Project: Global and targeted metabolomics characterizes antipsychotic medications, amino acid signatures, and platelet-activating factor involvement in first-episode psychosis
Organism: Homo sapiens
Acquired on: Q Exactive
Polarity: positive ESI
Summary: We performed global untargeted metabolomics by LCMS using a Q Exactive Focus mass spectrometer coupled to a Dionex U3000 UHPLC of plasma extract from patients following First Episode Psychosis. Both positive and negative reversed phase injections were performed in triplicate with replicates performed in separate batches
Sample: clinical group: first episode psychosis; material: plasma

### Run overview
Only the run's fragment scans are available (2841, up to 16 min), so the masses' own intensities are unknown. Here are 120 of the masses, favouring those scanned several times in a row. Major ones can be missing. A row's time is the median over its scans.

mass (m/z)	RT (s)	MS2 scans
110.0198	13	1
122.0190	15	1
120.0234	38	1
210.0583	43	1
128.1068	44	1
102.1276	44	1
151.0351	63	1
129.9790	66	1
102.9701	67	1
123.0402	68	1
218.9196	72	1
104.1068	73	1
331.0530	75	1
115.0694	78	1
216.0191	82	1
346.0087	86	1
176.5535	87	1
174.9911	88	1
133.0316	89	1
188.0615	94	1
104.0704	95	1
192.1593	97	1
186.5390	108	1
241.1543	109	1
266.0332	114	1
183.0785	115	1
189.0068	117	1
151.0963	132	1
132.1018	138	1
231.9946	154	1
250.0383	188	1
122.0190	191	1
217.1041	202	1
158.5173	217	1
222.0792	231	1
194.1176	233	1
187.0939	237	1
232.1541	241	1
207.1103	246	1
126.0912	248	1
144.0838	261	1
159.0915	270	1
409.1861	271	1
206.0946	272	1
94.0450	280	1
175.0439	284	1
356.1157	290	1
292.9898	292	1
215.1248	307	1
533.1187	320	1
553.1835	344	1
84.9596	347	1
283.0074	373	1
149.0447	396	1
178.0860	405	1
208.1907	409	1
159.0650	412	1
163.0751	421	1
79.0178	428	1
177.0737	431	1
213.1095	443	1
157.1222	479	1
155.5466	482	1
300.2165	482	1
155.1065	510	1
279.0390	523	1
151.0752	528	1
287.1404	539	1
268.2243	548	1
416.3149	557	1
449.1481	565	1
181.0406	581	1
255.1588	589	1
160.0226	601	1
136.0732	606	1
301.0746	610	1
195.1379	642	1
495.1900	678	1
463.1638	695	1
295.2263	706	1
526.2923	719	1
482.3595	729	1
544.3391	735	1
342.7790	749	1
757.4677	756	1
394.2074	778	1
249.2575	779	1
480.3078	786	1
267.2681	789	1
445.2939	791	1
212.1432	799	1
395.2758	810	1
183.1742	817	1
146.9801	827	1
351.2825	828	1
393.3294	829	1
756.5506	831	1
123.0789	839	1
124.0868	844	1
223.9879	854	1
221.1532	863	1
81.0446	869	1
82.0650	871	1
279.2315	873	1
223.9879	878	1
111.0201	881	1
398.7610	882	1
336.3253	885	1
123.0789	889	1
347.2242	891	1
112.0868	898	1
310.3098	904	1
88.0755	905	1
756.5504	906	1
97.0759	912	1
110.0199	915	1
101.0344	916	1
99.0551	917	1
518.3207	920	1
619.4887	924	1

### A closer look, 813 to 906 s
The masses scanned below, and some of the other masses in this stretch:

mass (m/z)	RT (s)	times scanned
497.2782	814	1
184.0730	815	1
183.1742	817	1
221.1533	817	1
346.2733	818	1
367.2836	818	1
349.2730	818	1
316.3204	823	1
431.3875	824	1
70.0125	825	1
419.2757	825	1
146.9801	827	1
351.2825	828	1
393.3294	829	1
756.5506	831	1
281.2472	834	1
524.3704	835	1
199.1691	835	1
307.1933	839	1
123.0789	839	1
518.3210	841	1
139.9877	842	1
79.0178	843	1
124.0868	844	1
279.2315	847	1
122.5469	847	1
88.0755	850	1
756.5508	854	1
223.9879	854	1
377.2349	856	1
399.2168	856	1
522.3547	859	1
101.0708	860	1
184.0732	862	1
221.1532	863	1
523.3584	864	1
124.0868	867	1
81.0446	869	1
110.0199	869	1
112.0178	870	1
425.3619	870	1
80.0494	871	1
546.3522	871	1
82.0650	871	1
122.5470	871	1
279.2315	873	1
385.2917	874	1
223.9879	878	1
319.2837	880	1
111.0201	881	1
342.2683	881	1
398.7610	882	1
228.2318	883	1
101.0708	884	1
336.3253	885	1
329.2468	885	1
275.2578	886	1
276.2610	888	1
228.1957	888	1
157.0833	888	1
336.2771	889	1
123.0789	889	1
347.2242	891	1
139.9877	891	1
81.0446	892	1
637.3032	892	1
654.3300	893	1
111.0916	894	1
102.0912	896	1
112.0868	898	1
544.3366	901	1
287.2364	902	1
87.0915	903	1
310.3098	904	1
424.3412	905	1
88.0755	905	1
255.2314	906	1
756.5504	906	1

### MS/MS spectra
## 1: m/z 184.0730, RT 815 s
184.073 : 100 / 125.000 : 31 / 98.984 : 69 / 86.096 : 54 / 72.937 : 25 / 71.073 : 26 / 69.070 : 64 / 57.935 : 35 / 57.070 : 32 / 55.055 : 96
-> The ion is C5H15NO4P+.
Ranked candidates: Phosphocholine, C[N+](C)(C)CCOP(=O)([O-])O as [M]+ (0.10); trimethyl(1-phosphonooxyethyl)azanium, CC(OP(=O)(O)O)[N+](C)(C)C as [M]+ (0.04); other (0.86)
Fragment ions: m/z 55.055 C4H7+; m/z 57.070 C4H9+; m/z 69.070 C5H9+; m/z 86.096 C5H12N+; m/z 98.984 H4O4P+; m/z 125.000 C2H6O4P+; m/z 184.073 precursor

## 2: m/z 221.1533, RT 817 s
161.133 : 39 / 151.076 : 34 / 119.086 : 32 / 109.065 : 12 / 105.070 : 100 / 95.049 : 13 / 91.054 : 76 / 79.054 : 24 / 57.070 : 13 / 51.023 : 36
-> Ion C14H21O2+, likely [M+H]+ of C14H20O2; structure open.
Fragment ions: m/z 51.023 C4H3+; m/z 57.070 C4H9+; m/z 79.054 C6H7+; m/z 91.054 C7H7+; m/z 95.049 C6H7O+; m/z 105.070 C8H9+; m/z 109.065 C7H9O+; m/z 119.086 C9H11+; m/z 151.076 C9H11O2+; m/z 161.133 C12H17+

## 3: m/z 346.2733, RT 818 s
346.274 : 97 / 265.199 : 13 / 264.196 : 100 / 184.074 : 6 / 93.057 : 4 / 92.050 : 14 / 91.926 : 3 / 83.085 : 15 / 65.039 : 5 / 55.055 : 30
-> The ion is C22H36NO2+.
Fragment ions: m/z 55.055 C4H7+; m/z 65.039 C5H5+; m/z 83.085 C6H11+; m/z 92.050 C6H6N+; m/z 264.196 C16H26NO2+; m/z 346.274 precursor

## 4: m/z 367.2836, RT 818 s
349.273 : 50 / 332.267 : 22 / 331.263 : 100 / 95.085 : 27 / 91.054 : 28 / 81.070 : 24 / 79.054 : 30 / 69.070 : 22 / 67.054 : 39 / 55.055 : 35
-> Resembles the [M+H-H2O]+ spectrum of alprostadil (CCCCCC(O)C=CC1C(O)CC(=O)C1CCCCCCC(=O)O, m/z 337.2373); the precursor differs by +C2H6. 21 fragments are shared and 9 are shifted. That gives C22H39O4+. Treat the relationship as a lead only.
Fragment ions: m/z 55.055 C4H7+; m/z 67.054 C5H7+; m/z 69.070 C5H9+; m/z 79.054 C6H7+; m/z 81.070 C6H9+; m/z 91.054 C7H7+; m/z 95.085 C7H11+; m/z 331.263 C22H35O2+; m/z 349.273 C22H37O3+

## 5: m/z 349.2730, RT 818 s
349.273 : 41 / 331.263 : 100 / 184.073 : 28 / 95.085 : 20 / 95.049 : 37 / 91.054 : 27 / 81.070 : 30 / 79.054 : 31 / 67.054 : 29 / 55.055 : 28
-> The ion is C22H37O3+.
Fragment ions: m/z 55.055 C4H7+; m/z 67.054 C5H7+; m/z 79.054 C6H7+; m/z 81.070 C6H9+; m/z 91.054 C7H7+; m/z 95.049 C6H7O+; m/z 95.085 C7H11+; m/z 331.263 C22H35O2+; m/z 349.273 precursor

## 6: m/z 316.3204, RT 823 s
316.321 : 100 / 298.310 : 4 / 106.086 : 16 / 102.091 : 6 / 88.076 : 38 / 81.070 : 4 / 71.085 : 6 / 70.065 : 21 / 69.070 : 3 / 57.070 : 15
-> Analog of 2,2'-(Tetradecylimino)diethanol (CCCCCCCCCCCCCCN(CCO)CCO); mass difference +14.0157, +CH2. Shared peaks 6, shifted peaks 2. So [M+H]+ of C19H41NO2. Most simply one more CH2 (methylated form or homolog), position undetermined.
Fragment ions: m/z 57.070 C4H9+; m/z 69.070 C5H9+; m/z 70.065 C4H8N+; m/z 71.085 C5H11+; m/z 88.076 C4H10NO+; m/z 102.091 C5H12NO+; m/z 106.086 C4H12NO2+; m/z 298.310 C19H40NO+; m/z 316.321 precursor

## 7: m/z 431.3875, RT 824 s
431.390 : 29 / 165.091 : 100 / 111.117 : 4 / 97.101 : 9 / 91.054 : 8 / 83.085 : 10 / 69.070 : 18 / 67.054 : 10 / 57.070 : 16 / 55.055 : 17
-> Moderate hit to alpha-Tocopherol, C1(C)(CCCC(C)CCCC(C)CCCC(C)C)CCc2c(C)c(O)c(C)c(C)c2O1; C29H50O2 as [M+H]+. The formula is firmer than the structure. The spectrum does not place double bonds or branches.
Fragment ions: m/z 57.070 C4H9+; m/z 83.085 C6H11+; m/z 97.101 C7H13+; m/z 111.117 C8H15+; m/z 165.091 C10H13O2+; m/z 431.390 precursor

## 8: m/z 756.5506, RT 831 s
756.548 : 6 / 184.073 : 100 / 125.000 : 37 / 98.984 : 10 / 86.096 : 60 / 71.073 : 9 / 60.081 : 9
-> phosphatidylcholine; PC 34:3; C42H78NO8P; [M+H]+.
Fragment ions: m/z 60.081 C3H10N+; m/z 86.096 C5H12N+; m/z 98.984 H4O4P+; m/z 125.000 C2H6O4P+; m/z 184.073 C5H15NO4P+; m/z 756.548 precursor

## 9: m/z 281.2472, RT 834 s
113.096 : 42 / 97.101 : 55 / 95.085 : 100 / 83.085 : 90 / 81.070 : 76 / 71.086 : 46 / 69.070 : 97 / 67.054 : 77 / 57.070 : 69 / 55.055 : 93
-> The ion is C18H33O2+. Likely class: Fatty Acyls.
Fragment ions: m/z 55.055 C4H7+; m/z 57.070 C4H9+; m/z 67.054 C5H7+; m/z 69.070 C5H9+; m/z 71.086 C5H11+; m/z 81.070 C6H9+; m/z 83.085 C6H11+; m/z 95.085 C7H11+; m/z 97.101 C7H13+; m/z 113.096 C7H13O+

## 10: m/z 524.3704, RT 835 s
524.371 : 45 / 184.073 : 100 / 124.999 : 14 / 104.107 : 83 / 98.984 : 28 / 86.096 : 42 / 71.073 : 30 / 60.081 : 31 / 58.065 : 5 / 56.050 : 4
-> [M+H]+ of LPC 18:0, C26H54NO7P (rule-based lipid annotation). Branching and the place of the chain on the backbone are not determined.
Fragment ions: m/z 58.065 C3H8N+; m/z 60.081 C3H10N+; m/z 86.096 C5H12N+; m/z 98.984 H4O4P+; m/z 104.107 C5H14NO+; m/z 124.999 C2H6O4P+; m/z 184.073 C5H15NO4P+; m/z 524.371 precursor

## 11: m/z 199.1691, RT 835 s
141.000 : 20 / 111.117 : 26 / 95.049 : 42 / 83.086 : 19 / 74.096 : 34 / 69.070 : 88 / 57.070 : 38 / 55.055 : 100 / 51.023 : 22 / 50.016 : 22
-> Ion C12H23O2+, likely [M+H]+ of C12H22O2; structure open.
Ranked candidates for C12H22O2 [M+H]+: Citronellyloxyacetaldehyde, CC(C)=CCCC(C)CCOCC=O (0.20); Citronellyl acetate, CC(=O)OCCC(C)CCC=C(C)C (0.09); other (0.71)
Fragment ions: m/z 50.016 C4H2+•; m/z 51.023 C4H3+; m/z 55.055 C4H7+; m/z 57.070 C4H9+; m/z 69.070 C5H9+; m/z 83.086 C6H11+; m/z 95.049 C6H7O+; m/z 111.117 C8H15+

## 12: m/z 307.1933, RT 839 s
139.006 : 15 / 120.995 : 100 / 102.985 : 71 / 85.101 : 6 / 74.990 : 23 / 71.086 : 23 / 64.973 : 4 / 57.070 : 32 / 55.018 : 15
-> Ion C15H31O4S+, likely [M+H]+ of C15H30O4S; structure open.
Ranked candidates for C15H30O4S [M+H]+: 3-dodecylsulfonylpropanoic acid, CCCCCCCCCCCCS(=O)(=O)CCC(=O)O (0.16); other (0.84)
Fragment ions: m/z 55.018 C3H3O+; m/z 57.070 C4H9+; m/z 71.086 C5H11+; m/z 74.990 C2H3OS+; m/z 85.101 C6H13+; m/z 102.985 C3H3O2S+; m/z 120.995 C3H5O3S+; m/z 139.006 C3H7O4S+

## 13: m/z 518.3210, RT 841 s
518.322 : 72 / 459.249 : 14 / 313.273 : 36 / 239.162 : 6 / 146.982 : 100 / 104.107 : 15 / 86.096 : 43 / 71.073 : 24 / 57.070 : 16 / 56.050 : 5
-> [M+Na]+ of C24H50NO7P. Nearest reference: LPC 16:0; the fit is partial. Branching and the place of the chain on the backbone are not determined.
Fragment ions: m/z 57.070 C4H9+; m/z 86.096 C5H12N+; m/z 104.107 C5H14NO+; m/z 146.982 C2H5NaO4P+; m/z 313.273 C19H37O3+; m/z 459.249 C21H41NaO7P+; m/z 518.322 precursor

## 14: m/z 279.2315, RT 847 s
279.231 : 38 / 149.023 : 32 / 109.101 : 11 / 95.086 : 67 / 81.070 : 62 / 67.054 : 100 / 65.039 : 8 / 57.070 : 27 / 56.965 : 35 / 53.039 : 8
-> The ion is C18H31O2+.
Fragment ions: m/z 53.039 C4H5+; m/z 57.070 C4H9+; m/z 65.039 C5H5+; m/z 67.054 C5H7+; m/z 81.070 C6H9+; m/z 95.086 C7H11+; m/z 109.101 C8H13+; m/z 279.231 precursor

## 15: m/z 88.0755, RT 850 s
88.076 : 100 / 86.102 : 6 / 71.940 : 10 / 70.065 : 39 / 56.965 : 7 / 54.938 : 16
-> Ion C4H10NO+, likely [M+H]+ of C4H9NO; structure open.
Ranked candidates for C4H9NO [M+H]+: 2-(1-Aziridinyl)ethanol, OCCN1CC1 (0.31); 1-aminocyclobutan-1-ol, NC1(O)CCC1 (0.08); 2-aminobut-3-en-2-ol, C=CC(C)(N)O (0.07); other (0.54)
Fragment ions: m/z 70.065 C4H8N+; m/z 88.076 precursor

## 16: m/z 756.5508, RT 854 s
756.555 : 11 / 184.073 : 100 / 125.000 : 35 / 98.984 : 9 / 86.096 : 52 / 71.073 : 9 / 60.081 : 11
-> Level 3: PC 34:3 | C42H78NO8P | [M+H]+.
Fragment ions: m/z 60.081 C3H10N+; m/z 86.096 C5H12N+; m/z 98.984 H4O4P+; m/z 125.000 C2H6O4P+; m/z 184.073 C5H15NO4P+; m/z 756.555 precursor

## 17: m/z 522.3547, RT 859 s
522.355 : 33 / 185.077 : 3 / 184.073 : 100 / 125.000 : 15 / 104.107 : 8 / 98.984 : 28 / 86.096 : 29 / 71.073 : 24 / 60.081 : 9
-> LPC 18:1, C26H52NO7P, [M+H]+; lysophosphatidylcholine by its class-specific fragments. Double-bond position and branching are not determined.
Fragment ions: m/z 60.081 C3H10N+; m/z 86.096 C5H12N+; m/z 98.984 H4O4P+; m/z 104.107 C5H14NO+; m/z 125.000 C2H6O4P+; m/z 184.073 C5H15NO4P+; m/z 522.355 precursor

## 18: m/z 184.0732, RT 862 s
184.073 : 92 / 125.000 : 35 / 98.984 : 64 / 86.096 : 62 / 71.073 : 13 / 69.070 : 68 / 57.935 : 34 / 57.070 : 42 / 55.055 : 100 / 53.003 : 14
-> The ion is C5H15NO4P+. Possibly formed in the source.
Fragment ions: m/z 53.003 C3HO+; m/z 55.055 C4H7+; m/z 57.070 C4H9+; m/z 69.070 C5H9+; m/z 86.096 C5H12N+; m/z 98.984 H4O4P+; m/z 125.000 C2H6O4P+; m/z 184.073 precursor

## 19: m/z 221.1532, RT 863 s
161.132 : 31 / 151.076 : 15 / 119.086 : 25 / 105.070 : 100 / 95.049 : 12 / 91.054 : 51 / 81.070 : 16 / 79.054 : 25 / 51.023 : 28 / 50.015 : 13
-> Ion C14H21O2+, likely [M+H]+ of C14H20O2; structure open.
Fragment ions: m/z 50.015 C4H2+•; m/z 51.023 C4H3+; m/z 79.054 C6H7+; m/z 81.070 C6H9+; m/z 91.054 C7H7+; m/z 95.049 C6H7O+; m/z 105.070 C8H9+; m/z 119.086 C9H11+; m/z 151.076 C9H11O2+; m/z 161.132 C12H17+

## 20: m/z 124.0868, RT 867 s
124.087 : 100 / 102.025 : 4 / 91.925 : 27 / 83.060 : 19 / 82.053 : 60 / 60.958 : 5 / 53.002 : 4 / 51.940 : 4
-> The ion is C6H10N3+.
Fragment ions: m/z 83.060 C4H7N2+; m/z 124.087 precursor

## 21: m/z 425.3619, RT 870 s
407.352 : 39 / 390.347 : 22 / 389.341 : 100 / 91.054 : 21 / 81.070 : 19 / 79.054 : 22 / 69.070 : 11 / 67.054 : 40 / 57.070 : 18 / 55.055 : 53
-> Ion C26H49O4+, likely [M+H]+ of C26H48O4; structure open.
Fragment ions: m/z 55.055 C4H7+; m/z 57.070 C4H9+; m/z 67.054 C5H7+; m/z 69.070 C5H9+; m/z 79.054 C6H7+; m/z 81.070 C6H9+; m/z 91.054 C7H7+; m/z 389.341 C26H45O2+; m/z 407.352 C26H47O3+

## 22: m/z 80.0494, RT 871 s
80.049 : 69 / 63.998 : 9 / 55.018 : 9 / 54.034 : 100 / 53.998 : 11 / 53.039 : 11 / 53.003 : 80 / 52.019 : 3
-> The ion is C5H6N+.
Fragment ions: m/z 53.039 C4H5+; m/z 54.034 C3H4N+; m/z 80.049 precursor

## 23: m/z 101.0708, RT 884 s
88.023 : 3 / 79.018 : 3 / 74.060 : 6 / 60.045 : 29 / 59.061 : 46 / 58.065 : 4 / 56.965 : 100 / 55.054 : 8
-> The ion is C4H9N2O+. Some main peaks are unassigned, so the spectrum may be mixed.

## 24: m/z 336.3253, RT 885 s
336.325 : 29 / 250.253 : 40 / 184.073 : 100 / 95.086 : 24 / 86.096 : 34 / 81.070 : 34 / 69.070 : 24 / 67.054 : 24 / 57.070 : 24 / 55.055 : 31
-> By mass alone: 95.086 C7H11+, 86.096 C5H12N+, 81.070 C6H9+, 69.070 C5H9+, 67.054 C5H7+, 57.070 C4H9+, 55.055 C4H7+. No formula scored well. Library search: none.

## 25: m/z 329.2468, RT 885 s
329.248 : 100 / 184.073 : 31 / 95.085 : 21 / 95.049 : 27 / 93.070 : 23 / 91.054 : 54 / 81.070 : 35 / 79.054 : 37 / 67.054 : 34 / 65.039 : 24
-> By mass alone: 95.085 C7H11+, 95.049 C6H7O+, 93.070 C7H9+, 91.054 C7H7+, 81.070 C6H9+, 79.054 C6H7+, 67.054 C5H7+, 65.039 C5H5+. Commonly read as 91.054 (benzyl or tropylium), though other structures fit. No formula scored well. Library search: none.

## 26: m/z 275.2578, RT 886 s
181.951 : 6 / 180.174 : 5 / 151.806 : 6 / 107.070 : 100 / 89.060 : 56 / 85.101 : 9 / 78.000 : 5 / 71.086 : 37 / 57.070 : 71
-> Likely 2-(2-dodecoxyethoxy)ethanol, CCCCCCCCCCCCOCCOCCO or a close isomer (C16H34O3, [M+H]+).
Fragment ions: m/z 57.070 C4H9+; m/z 71.086 C5H11+; m/z 85.101 C6H13+; m/z 107.070 C4H11O3+

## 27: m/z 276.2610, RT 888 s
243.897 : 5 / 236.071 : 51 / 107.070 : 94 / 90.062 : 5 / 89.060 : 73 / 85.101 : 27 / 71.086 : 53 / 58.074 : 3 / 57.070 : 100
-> Likely 2-(2-dodecoxyethoxy)ethanol, CCCCCCCCCCCCOCCOCCO or a close isomer (C16H34O3, [M+H]+). What was isolated is the M+1 isotope of that ion.

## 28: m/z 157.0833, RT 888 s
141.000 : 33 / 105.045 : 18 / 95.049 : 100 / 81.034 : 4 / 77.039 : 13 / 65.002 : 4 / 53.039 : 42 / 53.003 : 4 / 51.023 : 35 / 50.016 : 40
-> Tentative formulas, best first: C6H14NaO3+, score 0.12. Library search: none.

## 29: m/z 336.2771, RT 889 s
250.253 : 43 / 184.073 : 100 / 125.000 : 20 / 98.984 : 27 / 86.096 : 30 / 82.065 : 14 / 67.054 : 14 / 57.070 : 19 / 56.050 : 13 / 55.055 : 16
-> By mass alone: 86.096 C5H12N+, 82.065 C5H8N+, 67.054 C5H7+, 57.070 C4H9+, 56.050 C3H6N+, 55.055 C4H7+. No formula scored well. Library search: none.

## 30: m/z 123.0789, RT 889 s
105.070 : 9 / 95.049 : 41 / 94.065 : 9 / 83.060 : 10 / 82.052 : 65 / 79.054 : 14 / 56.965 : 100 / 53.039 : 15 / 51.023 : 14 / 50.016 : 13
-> By mass alone: 105.070 C8H9+, 95.049 C6H7O+, 94.065 C6H8N+, 83.060 C4H7N2+, 79.054 C6H7+, 53.039 C4H5+, 51.023 C4H3+. No formula scored well. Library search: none.

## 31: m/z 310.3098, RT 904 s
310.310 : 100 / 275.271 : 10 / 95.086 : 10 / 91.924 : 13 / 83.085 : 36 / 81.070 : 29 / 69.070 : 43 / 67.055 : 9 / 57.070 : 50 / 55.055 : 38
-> The ion is C20H40NO+.
Fragment ions: m/z 55.055 C4H7+; m/z 57.070 C4H9+; m/z 67.055 C5H7+; m/z 69.070 C5H9+; m/z 81.070 C6H9+; m/z 83.085 C6H11+; m/z 95.086 C7H11+; m/z 310.310 precursor

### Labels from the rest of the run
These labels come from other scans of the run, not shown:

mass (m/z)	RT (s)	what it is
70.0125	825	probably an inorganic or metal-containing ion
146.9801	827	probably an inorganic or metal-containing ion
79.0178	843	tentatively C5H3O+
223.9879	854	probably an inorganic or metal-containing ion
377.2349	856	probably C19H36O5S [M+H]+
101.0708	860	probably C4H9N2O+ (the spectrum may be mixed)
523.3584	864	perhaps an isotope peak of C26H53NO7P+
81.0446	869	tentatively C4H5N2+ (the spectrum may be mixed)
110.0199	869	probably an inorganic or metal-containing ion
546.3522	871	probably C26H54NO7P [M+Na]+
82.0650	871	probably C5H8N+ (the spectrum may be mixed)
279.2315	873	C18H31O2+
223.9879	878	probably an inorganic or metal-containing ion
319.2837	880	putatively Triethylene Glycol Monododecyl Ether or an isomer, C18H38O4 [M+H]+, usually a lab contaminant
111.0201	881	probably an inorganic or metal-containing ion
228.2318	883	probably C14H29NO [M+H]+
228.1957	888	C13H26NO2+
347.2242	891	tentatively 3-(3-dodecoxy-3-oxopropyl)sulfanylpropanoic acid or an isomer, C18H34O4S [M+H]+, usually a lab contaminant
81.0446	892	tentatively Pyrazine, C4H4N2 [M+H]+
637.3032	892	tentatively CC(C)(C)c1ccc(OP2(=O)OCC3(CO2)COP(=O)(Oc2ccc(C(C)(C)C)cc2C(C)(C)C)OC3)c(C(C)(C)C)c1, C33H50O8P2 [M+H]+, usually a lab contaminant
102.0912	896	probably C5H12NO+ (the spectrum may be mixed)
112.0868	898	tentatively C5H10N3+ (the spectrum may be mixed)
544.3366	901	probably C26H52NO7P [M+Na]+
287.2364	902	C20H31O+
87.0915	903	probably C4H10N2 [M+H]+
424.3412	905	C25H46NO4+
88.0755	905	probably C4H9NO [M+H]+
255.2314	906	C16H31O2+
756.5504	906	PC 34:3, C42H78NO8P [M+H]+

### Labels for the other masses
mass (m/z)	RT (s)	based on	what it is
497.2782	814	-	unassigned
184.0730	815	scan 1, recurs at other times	C5H15NO4P+ (perhaps background, or a peak's tail)
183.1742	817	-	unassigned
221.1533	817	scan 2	probably C14H20O2 [M+H]+
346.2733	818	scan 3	C22H36NO2+
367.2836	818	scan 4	C22H39O4+
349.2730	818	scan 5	C22H37O3+
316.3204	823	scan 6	probably C19H41NO2 [M+H]+
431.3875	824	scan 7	tentatively alpha-Tocopherol or an isomer, C29H50O2 [M+H]+
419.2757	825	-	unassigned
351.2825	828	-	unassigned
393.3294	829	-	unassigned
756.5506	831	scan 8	PC 34:3, C42H78NO8P [M+H]+
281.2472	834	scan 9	C18H33O2+
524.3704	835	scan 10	LPC 18:0, C26H54NO7P [M+H]+
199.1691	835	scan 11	probably C12H22O2 [M+H]+
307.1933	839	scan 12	probably C15H30O4S [M+H]+
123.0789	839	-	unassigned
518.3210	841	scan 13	tentatively LPC 16:0 or an isomer, C24H50NO7P [M+Na]+
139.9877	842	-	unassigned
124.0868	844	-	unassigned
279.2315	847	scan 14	C18H31O2+
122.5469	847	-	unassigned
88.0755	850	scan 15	probably C4H9NO [M+H]+
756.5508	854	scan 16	PC 34:3, C42H78NO8P [M+H]+
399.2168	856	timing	probably [M+Na]+ of the molecule that gives 377.2349 (C19H36O5S)
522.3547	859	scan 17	LPC 18:1, C26H52NO7P [M+H]+
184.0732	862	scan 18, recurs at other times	C5H15NO4P+ (perhaps background, or a peak's tail)
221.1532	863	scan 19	probably C14H20O2 [M+H]+
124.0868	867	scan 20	C6H10N3+
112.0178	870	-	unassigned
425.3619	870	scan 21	probably C26H48O4 [M+H]+
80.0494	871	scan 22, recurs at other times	C5H6N+ (perhaps background, or a peak's tail)
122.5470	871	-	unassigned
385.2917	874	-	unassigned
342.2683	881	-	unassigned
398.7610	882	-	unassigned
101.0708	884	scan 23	probably C4H9N2O+ (the spectrum may be mixed)
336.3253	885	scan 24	unassigned
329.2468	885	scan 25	unassigned
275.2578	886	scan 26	likely 2-(2-dodecoxyethoxy)ethanol or an isomer, C16H34O3 [M+H]+, usually a lab contaminant
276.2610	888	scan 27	perhaps an isotope peak of C16H35O3+
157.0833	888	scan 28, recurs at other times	unassigned (perhaps background, or a peak's tail)
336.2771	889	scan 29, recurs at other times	unassigned (perhaps background, or a peak's tail)
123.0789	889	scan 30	unassigned
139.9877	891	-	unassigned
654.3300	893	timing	probably [M+NH4]+ of the molecule that gives 637.3032 (C33H50O8P2), usually a lab contaminant
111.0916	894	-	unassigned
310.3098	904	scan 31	C20H40NO+

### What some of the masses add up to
- At 856 s, 2 masses probably come from one molecule, C19H36O5S: 377.2349 [M+H]+ and 399.2168 [M+Na]+.
- At 892 s, 2 masses probably come from one molecule, tentatively CC(C)(C)c1ccc(OP2(=O)OCC3(CO2)COP(=O)(Oc2ccc(C(C)(C)C)cc2C(C)(C)C)OC3)c(C(C)(C)C)c1 (C33H50O8P2), usually a lab contaminant: 637.3032 [M+H]+ and 654.3300 [M+NH4]+.